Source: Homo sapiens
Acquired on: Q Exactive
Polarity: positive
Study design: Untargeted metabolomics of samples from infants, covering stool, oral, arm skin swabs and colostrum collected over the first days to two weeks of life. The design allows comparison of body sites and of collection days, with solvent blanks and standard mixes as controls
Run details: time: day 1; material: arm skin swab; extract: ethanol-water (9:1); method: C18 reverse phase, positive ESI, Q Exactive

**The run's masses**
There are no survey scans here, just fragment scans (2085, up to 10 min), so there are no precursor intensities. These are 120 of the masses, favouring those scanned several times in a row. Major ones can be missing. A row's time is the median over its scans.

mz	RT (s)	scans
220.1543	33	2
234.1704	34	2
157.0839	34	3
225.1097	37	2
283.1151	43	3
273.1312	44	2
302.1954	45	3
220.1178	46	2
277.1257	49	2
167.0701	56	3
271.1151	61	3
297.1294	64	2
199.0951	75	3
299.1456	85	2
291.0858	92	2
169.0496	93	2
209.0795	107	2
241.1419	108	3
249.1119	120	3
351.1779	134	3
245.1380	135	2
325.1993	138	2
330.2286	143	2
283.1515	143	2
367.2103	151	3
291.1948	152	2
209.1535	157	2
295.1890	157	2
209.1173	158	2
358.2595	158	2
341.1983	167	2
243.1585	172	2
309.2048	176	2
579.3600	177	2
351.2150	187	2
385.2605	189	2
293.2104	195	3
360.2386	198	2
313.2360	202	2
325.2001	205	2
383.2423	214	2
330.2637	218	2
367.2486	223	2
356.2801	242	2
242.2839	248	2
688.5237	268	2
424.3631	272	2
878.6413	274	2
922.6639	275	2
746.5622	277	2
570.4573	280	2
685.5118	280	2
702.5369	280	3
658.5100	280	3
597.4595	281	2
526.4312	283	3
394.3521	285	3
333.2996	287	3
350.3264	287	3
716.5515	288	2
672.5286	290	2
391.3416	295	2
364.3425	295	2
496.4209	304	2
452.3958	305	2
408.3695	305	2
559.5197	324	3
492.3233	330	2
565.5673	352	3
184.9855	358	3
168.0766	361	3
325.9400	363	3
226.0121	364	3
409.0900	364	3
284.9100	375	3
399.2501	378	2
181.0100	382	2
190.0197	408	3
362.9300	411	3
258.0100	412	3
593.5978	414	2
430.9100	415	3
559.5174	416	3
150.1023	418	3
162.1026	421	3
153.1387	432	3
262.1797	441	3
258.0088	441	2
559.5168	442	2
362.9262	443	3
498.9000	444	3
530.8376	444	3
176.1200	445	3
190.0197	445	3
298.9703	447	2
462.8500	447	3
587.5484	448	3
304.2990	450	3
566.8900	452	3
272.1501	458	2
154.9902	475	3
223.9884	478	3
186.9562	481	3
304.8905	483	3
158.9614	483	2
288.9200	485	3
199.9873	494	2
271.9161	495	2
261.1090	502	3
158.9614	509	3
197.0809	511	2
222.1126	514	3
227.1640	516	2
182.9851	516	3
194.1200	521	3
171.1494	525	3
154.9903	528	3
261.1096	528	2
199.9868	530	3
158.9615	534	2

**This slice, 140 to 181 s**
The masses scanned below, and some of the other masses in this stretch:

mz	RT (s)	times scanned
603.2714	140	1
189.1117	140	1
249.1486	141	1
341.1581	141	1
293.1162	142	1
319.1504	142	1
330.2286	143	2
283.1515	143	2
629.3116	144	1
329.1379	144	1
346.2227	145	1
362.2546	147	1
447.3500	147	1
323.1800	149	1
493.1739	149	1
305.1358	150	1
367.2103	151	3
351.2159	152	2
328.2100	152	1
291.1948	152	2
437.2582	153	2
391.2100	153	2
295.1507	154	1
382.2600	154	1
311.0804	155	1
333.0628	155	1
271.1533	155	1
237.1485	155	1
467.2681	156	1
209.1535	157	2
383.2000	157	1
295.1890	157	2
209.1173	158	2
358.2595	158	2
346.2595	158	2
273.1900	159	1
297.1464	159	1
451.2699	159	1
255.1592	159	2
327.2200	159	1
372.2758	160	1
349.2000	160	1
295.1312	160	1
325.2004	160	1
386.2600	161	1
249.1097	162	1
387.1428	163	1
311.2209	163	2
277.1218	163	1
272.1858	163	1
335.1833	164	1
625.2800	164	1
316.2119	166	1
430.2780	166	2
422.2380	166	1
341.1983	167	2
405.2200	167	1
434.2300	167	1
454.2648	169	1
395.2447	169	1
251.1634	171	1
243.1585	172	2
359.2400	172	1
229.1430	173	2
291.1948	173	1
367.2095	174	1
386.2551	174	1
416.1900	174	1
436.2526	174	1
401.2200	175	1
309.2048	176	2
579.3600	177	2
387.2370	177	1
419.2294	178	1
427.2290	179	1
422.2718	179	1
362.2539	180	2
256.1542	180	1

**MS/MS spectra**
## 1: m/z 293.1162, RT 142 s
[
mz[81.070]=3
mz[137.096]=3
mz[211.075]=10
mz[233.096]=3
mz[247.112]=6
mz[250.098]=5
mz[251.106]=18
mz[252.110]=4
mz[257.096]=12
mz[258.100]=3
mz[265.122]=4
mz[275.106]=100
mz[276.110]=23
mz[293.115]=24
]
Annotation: C19H17O3+; most likely C19H16O3 as [M+H]+. No structure assigned. (p = 0.82).
Annotated peaks: 211.075 C14H11O2+; 247.112 C18H15O+; 251.106 C17H15O2+; 257.096 C19H13O+; 275.106 C19H15O2+; 293.115 C19H17O3+ precursor

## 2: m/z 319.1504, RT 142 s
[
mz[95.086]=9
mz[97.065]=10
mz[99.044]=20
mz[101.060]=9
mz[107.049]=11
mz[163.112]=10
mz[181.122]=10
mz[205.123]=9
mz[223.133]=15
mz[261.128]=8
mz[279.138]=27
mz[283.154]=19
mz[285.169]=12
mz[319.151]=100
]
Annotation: Best ion formula, uncertain: C16H24NaO5+. Another ion of the same compound would help confirm this. (p = 0.84).
Annotated peaks: 95.086 C7H11+; 97.065 C6H9O+; 99.044 C5H7O2+; 101.060 C5H9O2+; 107.049 C7H7O+; 163.112 C11H15O+; 181.122 C11H17O2+; 205.123 C13H17O2+; 223.133 C13H19O3+; 283.154 C15H23O5+; 319.151 C16H24NaO5+ precursor

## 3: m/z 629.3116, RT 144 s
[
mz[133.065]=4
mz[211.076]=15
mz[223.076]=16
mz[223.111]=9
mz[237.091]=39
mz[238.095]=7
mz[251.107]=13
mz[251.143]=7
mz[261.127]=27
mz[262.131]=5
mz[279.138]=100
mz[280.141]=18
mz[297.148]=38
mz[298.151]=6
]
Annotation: Ion formula C38H45O8+; adduct and structure open. (p = 0.99).
Annotated peaks: 133.065 C9H9O+; 211.076 C14H11O2+; 223.076 C15H11O2+; 223.111 C16H15O+; 237.091 C16H13O2+; 251.107 C17H15O2+; 251.143 C18H19O+; 261.127 C19H17O+; 279.138 C19H19O2+; 297.148 C19H21O3+

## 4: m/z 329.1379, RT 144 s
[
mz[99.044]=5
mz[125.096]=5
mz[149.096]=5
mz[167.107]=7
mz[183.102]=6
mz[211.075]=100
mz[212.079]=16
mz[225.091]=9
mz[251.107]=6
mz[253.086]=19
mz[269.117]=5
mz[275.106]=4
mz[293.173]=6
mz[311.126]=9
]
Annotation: Ion formula C19H21O5+; adduct and structure open. (p = 1.00).
Annotated peaks: 99.044 C5H7O2+; 149.096 C10H13O+; 167.107 C10H15O2+; 183.102 C10H15O3+; 211.075 C14H11O2+; 225.091 C15H13O2+; 251.107 C17H15O2+; 253.086 C16H13O3+; 269.117 C17H17O3+; 311.126 C19H19O4+

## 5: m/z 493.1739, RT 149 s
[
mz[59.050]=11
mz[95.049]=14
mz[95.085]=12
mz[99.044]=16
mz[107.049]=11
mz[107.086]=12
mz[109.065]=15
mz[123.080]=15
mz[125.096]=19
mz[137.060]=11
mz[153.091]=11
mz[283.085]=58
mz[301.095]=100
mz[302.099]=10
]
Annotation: Low-mass fragments fit 107.086 C8H11+, 95.085 C7H11+, 59.050 C3H7O+. Formula candidates: C21H33O11S+, score 0.08.

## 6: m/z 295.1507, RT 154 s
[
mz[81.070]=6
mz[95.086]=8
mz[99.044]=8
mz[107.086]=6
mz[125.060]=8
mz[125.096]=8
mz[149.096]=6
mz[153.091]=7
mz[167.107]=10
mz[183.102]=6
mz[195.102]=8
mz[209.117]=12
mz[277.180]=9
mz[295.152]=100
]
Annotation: Best ion formula, uncertain: C14H24NaO5+. Another ion of the same compound would help confirm this. (p = 0.81).
Annotated peaks: 81.070 C6H9+; 95.086 C7H11+; 99.044 C5H7O2+; 107.086 C8H11+; 125.060 C7H9O2+; 149.096 C10H13O+; 153.091 C9H13O2+; 167.107 C10H15O2+; 183.102 C10H15O3+; 195.102 C11H15O3+; 209.117 C12H17O3+; 295.152 C14H24NaO5+ precursor

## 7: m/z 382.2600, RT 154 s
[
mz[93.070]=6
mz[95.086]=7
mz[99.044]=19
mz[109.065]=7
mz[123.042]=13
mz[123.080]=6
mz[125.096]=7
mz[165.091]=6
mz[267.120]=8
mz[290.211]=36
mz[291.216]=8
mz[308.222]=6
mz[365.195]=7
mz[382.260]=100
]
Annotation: Best ion formula, uncertain: C21H36NO5+. (p = 0.73).
Annotated peaks: 93.070 C7H9+; 95.086 C7H11+; 99.044 C5H7O2+; 109.065 C7H9O+; 165.091 C10H13O2+; 290.211 C18H28NO2+; 308.222 C18H30NO3+; 382.260 C21H36NO5+ precursor

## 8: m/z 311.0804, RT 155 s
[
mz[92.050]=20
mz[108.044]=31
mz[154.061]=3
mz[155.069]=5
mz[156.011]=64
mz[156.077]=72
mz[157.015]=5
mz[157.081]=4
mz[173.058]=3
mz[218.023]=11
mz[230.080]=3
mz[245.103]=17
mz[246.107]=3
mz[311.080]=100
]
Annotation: Putatively Sulfadimethoxine (C12H14N4O4S, [M+H]+): COc1cc(NS(=O)(=O)c2ccc(N)cc2)nc(OC)n1 Ambiguous: Sulfadoxine (COc1ncnc(NS(=O)(=O)c2ccc(N)cc2)c1OC) fits too. Belongs to Benzene and substituted derivatives.
Annotated peaks: 92.050 C6H6N+; 108.044 C6H6NO+; 154.061 C6H8N3O2+; 156.011 C6H6NO2S+; 156.077 C6H10N3O2+; 218.023 C6H8N3O4S+; 245.103 C12H13N4O2+; 311.080 C12H15N4O4S+ precursor

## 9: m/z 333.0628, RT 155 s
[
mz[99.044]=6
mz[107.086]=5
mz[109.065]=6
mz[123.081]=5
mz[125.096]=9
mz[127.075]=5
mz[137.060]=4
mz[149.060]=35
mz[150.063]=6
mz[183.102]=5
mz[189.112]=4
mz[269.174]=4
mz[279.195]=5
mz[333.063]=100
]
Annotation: Elutes with scan 8, and together they fit one molecule, C12H14N4O4S, as [M+H]+ there and [M+Na]+ here. [M+Na]+ of C12H14N4O4S; a weak lead is Sulfadimethoxine, COc1cc(NS(=O)(=O)c2ccc(N)cc2)nc(OC)n1 or something close to it. Another ion of the same compound would help confirm this. (p = 0.69).
Annotated peaks: 99.044 C5H7O2+; 107.086 C8H11+; 109.065 C7H9O+; 127.075 C7H11O2+; 137.060 C8H9O2+; 149.060 C9H9O2+; 183.102 C11H14NNa+•; 333.063 C12H14N4NaO4S+ precursor

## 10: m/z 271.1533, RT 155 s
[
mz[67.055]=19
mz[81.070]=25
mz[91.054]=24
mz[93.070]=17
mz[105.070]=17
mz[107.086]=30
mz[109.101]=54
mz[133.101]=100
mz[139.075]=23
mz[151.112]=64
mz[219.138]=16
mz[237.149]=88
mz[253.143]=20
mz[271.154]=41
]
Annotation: Best ion formula, uncertain: C14H23O5+. A better scan would help confirm this. (p = 0.69).
Annotated peaks: 67.055 C5H7+; 81.070 C6H9+; 91.054 C7H7+; 93.070 C7H9+; 105.070 C8H9+; 107.086 C8H11+; 109.101 C8H13+; 133.101 C10H13+; 139.075 C8H11O2+; 151.112 C10H15O+; 253.143 C14H21O4+; 271.154 C14H23O5+ precursor

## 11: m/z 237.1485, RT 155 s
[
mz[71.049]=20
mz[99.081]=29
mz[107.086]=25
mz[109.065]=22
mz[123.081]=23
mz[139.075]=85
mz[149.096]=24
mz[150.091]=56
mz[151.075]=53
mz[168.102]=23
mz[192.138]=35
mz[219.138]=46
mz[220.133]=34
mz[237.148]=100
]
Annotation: C14H21O3+; most likely C14H20O3 as [M+H]+. No structure assigned. (p = 0.86).
Annotated peaks: 71.049 C4H7O+; 99.081 C6H11O+; 107.086 C8H11+; 109.065 C7H9O+; 139.075 C8H11O2+; 149.096 C10H13O+; 151.075 C9H11O2+; 219.138 C14H19O2+; 237.148 C14H21O3+ precursor

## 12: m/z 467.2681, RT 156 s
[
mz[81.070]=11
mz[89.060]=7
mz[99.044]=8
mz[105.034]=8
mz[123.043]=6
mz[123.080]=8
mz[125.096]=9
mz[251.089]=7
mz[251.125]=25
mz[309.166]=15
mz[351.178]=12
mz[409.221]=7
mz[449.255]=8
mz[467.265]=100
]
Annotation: Low-mass fragments fit 89.060 C4H9O2+, 81.070 C6H9+. Commonly read as 89.060 (polyethylene glycol unit), though other structures fit. Formula candidates: C23H39N4O4S+, score 0.21.

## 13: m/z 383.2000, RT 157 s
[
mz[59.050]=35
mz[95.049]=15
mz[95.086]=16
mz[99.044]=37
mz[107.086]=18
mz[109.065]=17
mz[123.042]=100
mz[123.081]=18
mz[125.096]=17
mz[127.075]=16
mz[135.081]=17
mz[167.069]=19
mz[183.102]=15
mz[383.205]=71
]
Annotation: Low-mass fragments fit 107.086 C8H11+, 95.086 C7H11+, 59.050 C3H7O+.

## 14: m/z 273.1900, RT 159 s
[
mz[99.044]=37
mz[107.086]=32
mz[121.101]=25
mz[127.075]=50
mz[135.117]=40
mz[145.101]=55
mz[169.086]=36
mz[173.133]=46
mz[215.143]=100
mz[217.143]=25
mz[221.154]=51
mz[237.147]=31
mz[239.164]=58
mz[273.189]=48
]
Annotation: Not annotated.

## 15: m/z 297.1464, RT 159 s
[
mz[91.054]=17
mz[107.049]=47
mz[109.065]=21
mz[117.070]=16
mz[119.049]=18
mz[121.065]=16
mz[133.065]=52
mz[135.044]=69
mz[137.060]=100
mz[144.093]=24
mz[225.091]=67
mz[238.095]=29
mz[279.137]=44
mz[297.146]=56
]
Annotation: Neutral losses: H2O to 279.137. Low-mass fragments fit 117.070 C9H9+, 91.054 C7H7+. Commonly read as 91.054 (benzyl or tropylium), though other structures fit. Formula candidates: C17H22NaO3+, score 0.17.

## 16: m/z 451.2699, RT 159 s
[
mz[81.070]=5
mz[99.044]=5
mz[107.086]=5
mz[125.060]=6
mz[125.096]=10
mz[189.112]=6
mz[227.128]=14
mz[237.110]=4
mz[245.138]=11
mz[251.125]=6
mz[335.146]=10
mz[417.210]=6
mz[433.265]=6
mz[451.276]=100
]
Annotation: Low-mass fragments fit 107.086 C8H11+, 81.070 C6H9+.

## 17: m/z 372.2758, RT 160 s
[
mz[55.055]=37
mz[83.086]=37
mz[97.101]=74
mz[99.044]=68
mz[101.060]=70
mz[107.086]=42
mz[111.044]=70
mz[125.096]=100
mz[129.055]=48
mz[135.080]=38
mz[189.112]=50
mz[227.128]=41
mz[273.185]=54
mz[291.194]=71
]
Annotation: C20H38NO5+; most likely C20H34O5 as [M+NH4]+. No structure assigned. A better scan would help confirm this. (p = 0.76).
Annotated peaks: 55.055 C4H7+; 83.086 C6H11+; 97.101 C7H13+; 99.044 C5H7O2+; 101.060 C5H9O2+; 107.086 C8H11+; 111.044 C6H7O2+; 129.055 C6H9O3+; 135.080 C9H11O+; 189.112 C9H17O4+; 227.128 C12H19O4+; 273.185 C18H25O2+; 291.194 C18H27O3+

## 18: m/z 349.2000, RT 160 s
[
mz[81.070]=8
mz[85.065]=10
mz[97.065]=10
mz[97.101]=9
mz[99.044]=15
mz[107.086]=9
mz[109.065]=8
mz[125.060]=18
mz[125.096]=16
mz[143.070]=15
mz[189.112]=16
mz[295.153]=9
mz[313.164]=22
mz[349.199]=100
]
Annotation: C18H30NaO5+; most likely C18H30O5 as [M+Na]+. No structure assigned. Another ion of the same compound would help confirm this. (p = 0.78).
Annotated peaks: 81.070 C6H9+; 85.065 C5H9O+; 97.065 C6H9O+; 97.101 C7H13+; 99.044 C5H7O2+; 107.086 C8H11+; 109.065 C7H9O+; 125.060 C7H9O2+; 143.070 C7H11O3+; 189.112 C9H17O4+; 349.199 C18H30NaO5+ precursor

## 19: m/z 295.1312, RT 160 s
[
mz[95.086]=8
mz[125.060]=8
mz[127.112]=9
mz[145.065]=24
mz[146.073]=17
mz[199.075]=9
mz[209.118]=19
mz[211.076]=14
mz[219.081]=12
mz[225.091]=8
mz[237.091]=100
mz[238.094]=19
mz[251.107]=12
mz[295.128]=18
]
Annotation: C19H19O3+; most likely C19H18O3 as [M+H]+. No structure assigned. A better scan would help confirm this. (p = 0.72).
Candidates for C19H18O3 [M+H]+, with the chance of each: 10% O=C1C=CCCc2ccc(O)c(c2)-c2cc(ccc2O)CC1; 5% O=C1C=CCCCc2ccc(O)c(c2)-c2cc(ccc2O)C1; 3% O=C1C=CCc2ccc(O)c(c2)-c2cc(ccc2O)CCC1; 82% other
Annotated peaks: 95.086 C7H11+; 125.060 C7H9O2+; 145.065 C10H9O+; 146.073 C10H10O+•; 199.075 C13H11O2+; 211.076 C14H11O2+; 219.081 C16H11O+; 225.091 C15H13O2+; 237.091 C16H13O2+; 251.107 C17H15O2+

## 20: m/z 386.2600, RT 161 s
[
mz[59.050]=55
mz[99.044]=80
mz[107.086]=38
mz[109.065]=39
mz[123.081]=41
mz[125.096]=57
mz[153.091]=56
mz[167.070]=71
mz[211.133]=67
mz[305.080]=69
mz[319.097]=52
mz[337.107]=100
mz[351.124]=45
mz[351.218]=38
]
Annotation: Low-mass fragments fit 107.086 C8H11+, 59.050 C3H7O+.

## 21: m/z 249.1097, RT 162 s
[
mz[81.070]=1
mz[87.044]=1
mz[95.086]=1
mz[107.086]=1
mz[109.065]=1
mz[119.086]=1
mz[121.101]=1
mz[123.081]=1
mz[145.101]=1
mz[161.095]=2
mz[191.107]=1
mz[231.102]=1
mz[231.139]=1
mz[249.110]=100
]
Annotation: C12H18NaO4+; most likely C12H18O4 as [M+Na]+. No structure assigned. (p = 0.82).
Annotated peaks: 81.070 C6H9+; 87.044 C4H7O2+; 95.086 C7H11+; 107.086 C8H11+; 109.065 C7H9O+; 119.086 C9H11+; 145.101 C11H13+; 161.095 C11H13O+; 191.107 C12H15O2+; 249.110 C12H18NaO4+ precursor

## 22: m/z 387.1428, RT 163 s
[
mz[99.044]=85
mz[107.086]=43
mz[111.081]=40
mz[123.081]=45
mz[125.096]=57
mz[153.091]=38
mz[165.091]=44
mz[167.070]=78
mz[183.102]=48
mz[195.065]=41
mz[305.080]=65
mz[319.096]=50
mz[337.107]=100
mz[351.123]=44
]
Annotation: Best ion formula, uncertain: C21H23O7+. (p = 0.56).
Annotated peaks: 99.044 C5H7O2+; 107.086 C8H11+; 111.081 C7H11O+; 153.091 C9H13O2+; 165.091 C10H13O2+; 167.070 C9H11O3+; 183.102 C10H15O3+; 195.065 C10H11O4+; 305.080 C19H13O4+; 319.096 C20H15O4+; 337.107 C20H17O5+; 351.123 C21H19O5+

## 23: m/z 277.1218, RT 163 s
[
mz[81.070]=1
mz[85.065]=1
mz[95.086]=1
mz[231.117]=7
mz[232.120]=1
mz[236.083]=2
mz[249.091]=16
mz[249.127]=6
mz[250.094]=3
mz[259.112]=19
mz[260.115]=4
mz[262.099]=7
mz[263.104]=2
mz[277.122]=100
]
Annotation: Ion formula C19H17O2+; adduct and structure open. (p = 1.00).
Candidates for C19H18O3 [M+H-H2O]+, with the chance of each: 6% CC12c3ccc4c(c3C(=O)c3occ(c31)CCC2O)CCC4; 4% O=C1C=CCCc2ccc(O)c(c2)-c2cc(ccc2O)CC1; 90% other
Annotated peaks: 81.070 C6H9+; 85.065 C5H9O+; 95.086 C7H11+; 231.117 C18H15+; 236.083 C16H12O2+•; 249.091 C17H13O2+; 249.127 C18H17O+; 259.112 C19H15O+; 262.099 C18H14O2+•; 277.122 C19H17O2+ precursor

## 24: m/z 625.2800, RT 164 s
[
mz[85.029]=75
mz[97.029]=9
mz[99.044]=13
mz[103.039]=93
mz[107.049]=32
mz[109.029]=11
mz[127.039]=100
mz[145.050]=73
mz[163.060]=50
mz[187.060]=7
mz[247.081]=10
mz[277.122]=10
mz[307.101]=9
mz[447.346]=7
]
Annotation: Best ion formula, uncertain: C38H41O8+. A better scan would help confirm this. (p = 0.77).
Annotated peaks: 85.029 C4H5O2+; 97.029 C5H5O2+; 99.044 C5H7O2+; 103.039 C4H7O3+; 107.049 C7H7O+; 109.029 C6H5O2+; 127.039 C6H7O3+; 145.050 C6H9O4+; 163.060 C6H11O5+; 187.060 C8H11O5+; 247.081 C10H15O7+; 277.122 C19H17O2+

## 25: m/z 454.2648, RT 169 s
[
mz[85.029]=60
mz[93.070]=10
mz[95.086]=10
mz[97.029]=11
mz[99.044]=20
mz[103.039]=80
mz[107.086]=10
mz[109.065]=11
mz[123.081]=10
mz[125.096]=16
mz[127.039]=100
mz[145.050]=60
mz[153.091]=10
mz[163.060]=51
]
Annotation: C20H40NO10+; most likely C20H36O10 as [M+NH4]+. No structure assigned. (p = 0.94).
Candidates for C20H36O10 [M+NH4]+, with the chance of each: 16% CCCCCC(CC)OC1OC(COC(=O)CC(C)(O)CC(=O)O)C(O)C(O)C1O; 3% CCCCCCCCOC1OC(COC(=O)CC(C)(O)CC(=O)O)C(O)C(O)C1O (in silico); 81% other
Annotated peaks: 85.029 C4H5O2+; 93.070 C7H9+; 95.086 C7H11+; 97.029 C5H5O2+; 99.044 C5H7O2+; 103.039 C4H7O3+; 107.086 C8H11+; 109.065 C7H9O+; 127.039 C6H7O3+; 145.050 C6H9O4+; 153.091 C9H13O2+; 163.060 C6H11O5+

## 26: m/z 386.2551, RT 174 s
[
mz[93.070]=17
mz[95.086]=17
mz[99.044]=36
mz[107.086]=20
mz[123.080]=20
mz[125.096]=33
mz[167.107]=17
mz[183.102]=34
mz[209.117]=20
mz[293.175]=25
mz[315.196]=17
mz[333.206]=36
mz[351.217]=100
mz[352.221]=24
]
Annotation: Best ion formula, uncertain: C20H36NO6+. (p = 0.85).
Annotated peaks: 93.070 C7H9+; 95.086 C7H11+; 99.044 C5H7O2+; 107.086 C8H11+; 167.107 C10H15O2+; 183.102 C10H15O3+; 209.117 C12H17O3+; 293.175 C17H25O4+; 315.196 C20H27O3+; 333.206 C20H29O4+; 351.217 C20H31O5+

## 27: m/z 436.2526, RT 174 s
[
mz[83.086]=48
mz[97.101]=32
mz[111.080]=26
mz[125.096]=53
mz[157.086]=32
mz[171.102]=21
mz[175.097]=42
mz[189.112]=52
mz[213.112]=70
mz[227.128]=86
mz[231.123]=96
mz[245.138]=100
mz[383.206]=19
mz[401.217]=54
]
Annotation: Best ion formula, uncertain: C20H38NO9+.
Annotated peaks: 83.086 C6H11+; 97.101 C7H13+; 111.080 C7H11O+; 157.086 C8H13O3+; 171.102 C9H15O3+; 175.097 C8H15O4+; 189.112 C9H17O4+; 213.112 C11H17O4+; 227.128 C12H19O4+; 231.123 C11H19O5+; 245.138 C12H21O5+; 383.206 C20H31O7+; 401.217 C20H33O8+

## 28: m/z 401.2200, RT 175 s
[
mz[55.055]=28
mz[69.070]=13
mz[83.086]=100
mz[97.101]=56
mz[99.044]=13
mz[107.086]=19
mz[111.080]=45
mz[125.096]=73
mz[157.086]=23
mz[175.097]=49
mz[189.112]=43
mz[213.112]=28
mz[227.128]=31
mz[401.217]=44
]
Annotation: Best ion formula, uncertain: C20H33O8+. (p = 0.70).
Annotated peaks: 55.055 C4H7+; 69.070 C5H9+; 83.086 C6H11+; 97.101 C7H13+; 99.044 C5H7O2+; 107.086 C8H11+; 111.080 C7H11O+; 157.086 C8H13O3+; 175.097 C8H15O4+; 189.112 C9H17O4+; 213.112 C11H17O4+; 227.128 C12H19O4+; 401.217 C20H33O8+ precursor

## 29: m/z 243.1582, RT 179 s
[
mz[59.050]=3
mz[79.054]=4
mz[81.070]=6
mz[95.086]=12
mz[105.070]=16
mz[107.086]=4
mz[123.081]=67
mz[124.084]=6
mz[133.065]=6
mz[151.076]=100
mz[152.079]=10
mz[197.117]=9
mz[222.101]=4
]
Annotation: C13H23O4+; most likely C13H22O4 as [M+H]+. No structure assigned. Some main peaks are unassigned, so the spectrum may be mixed.

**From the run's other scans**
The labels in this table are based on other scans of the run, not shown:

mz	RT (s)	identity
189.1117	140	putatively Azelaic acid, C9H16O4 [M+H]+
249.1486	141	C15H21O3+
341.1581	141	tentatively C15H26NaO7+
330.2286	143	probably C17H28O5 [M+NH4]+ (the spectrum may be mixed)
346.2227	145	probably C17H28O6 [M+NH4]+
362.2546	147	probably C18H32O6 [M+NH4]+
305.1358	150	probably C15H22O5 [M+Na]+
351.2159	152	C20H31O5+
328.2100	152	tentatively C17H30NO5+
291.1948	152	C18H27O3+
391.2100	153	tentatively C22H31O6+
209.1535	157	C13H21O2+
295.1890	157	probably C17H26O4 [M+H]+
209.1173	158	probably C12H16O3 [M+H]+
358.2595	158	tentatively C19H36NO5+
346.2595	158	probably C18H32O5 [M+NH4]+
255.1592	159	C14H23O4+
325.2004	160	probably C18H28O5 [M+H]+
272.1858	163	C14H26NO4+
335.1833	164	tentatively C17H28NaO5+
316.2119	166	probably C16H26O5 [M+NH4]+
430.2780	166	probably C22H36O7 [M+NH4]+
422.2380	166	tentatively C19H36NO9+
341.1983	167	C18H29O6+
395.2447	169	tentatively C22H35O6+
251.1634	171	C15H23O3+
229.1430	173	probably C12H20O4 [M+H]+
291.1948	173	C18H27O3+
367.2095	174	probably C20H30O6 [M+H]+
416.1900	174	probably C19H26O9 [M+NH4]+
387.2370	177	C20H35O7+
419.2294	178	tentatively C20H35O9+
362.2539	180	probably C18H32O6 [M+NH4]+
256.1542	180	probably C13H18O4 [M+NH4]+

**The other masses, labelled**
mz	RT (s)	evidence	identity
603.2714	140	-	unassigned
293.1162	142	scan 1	probably C19H16O3 [M+H]+
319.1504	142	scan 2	tentatively C16H24NaO5+
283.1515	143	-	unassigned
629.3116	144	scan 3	C38H45O8+
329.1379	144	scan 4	C19H21O5+
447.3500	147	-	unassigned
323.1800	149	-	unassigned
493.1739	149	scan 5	unassigned
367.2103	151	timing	probably [M+Na]+ of the molecule that gives 362.2546 (C18H32O6)
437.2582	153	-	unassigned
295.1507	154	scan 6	tentatively C14H24NaO5+
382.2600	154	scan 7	tentatively C21H36NO5+
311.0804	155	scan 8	putatively Sulfadimethoxine or an isomer, C12H14N4O4S [M+H]+, often an added standard
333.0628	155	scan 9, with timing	probably [M+Na]+ of the molecule that gives 311.0804 (putatively Sulfadimethoxine or an isomer), often an added standard
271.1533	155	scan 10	tentatively C14H23O5+
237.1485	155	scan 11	probably C14H20O3 [M+H]+
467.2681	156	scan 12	unassigned
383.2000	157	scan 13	unassigned
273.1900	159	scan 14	unassigned
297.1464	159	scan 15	unassigned
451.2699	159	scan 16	unassigned
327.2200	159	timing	probably [M+H]+ of the molecule that gives 349.2000 (C18H30O5)
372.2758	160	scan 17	probably C20H34O5 [M+NH4]+
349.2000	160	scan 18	probably C18H30O5 [M+Na]+
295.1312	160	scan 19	probably C19H18O3 [M+H]+
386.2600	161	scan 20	unassigned
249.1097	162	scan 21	probably C12H18O4 [M+Na]+
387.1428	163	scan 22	tentatively C21H23O7+
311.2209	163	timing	probably [M+H-H2O]+ of the molecule that gives 346.2595 (C18H32O5)
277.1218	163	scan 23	C19H17O2+
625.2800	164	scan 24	tentatively C38H41O8+
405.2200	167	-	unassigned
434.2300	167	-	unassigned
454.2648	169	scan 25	probably C20H36O10 [M+NH4]+
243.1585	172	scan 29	probably C13H22O4 [M+H]+ (the spectrum may be mixed)
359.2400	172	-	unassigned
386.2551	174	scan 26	tentatively C20H36NO6+
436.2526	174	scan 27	tentatively C20H38NO9+
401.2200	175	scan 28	tentatively C20H33O8+
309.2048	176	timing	probably [M+H-2H2O]+ of the molecule that gives 362.2539 (C18H32O6)
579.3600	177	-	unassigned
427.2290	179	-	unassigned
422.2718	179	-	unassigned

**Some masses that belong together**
- At 147 s, 2 masses probably come from one molecule, C18H32O6: 362.2546 [M+NH4]+ and 367.2103 [M+Na]+.
- At 155 s, 2 masses probably come from one molecule, putatively Sulfadimethoxine or an isomer (C12H14N4O4S), often an added standard: 311.0804 [M+H]+ and 333.0628 [M+Na]+.
- At 158 s, 2 masses probably come from one molecule, C18H32O5: 346.2595 [M+NH4]+ and 311.2209 [M+H-H2O]+.
- At 160 s, 2 masses probably come from one molecule, C18H30O5: 349.2000 [M+Na]+ and 327.2200 [M+H]+.
- At 180 s, 2 masses probably come from one molecule, C18H32O6: 362.2539 [M+NH4]+ and 309.2048 [M+H-2H2O]+.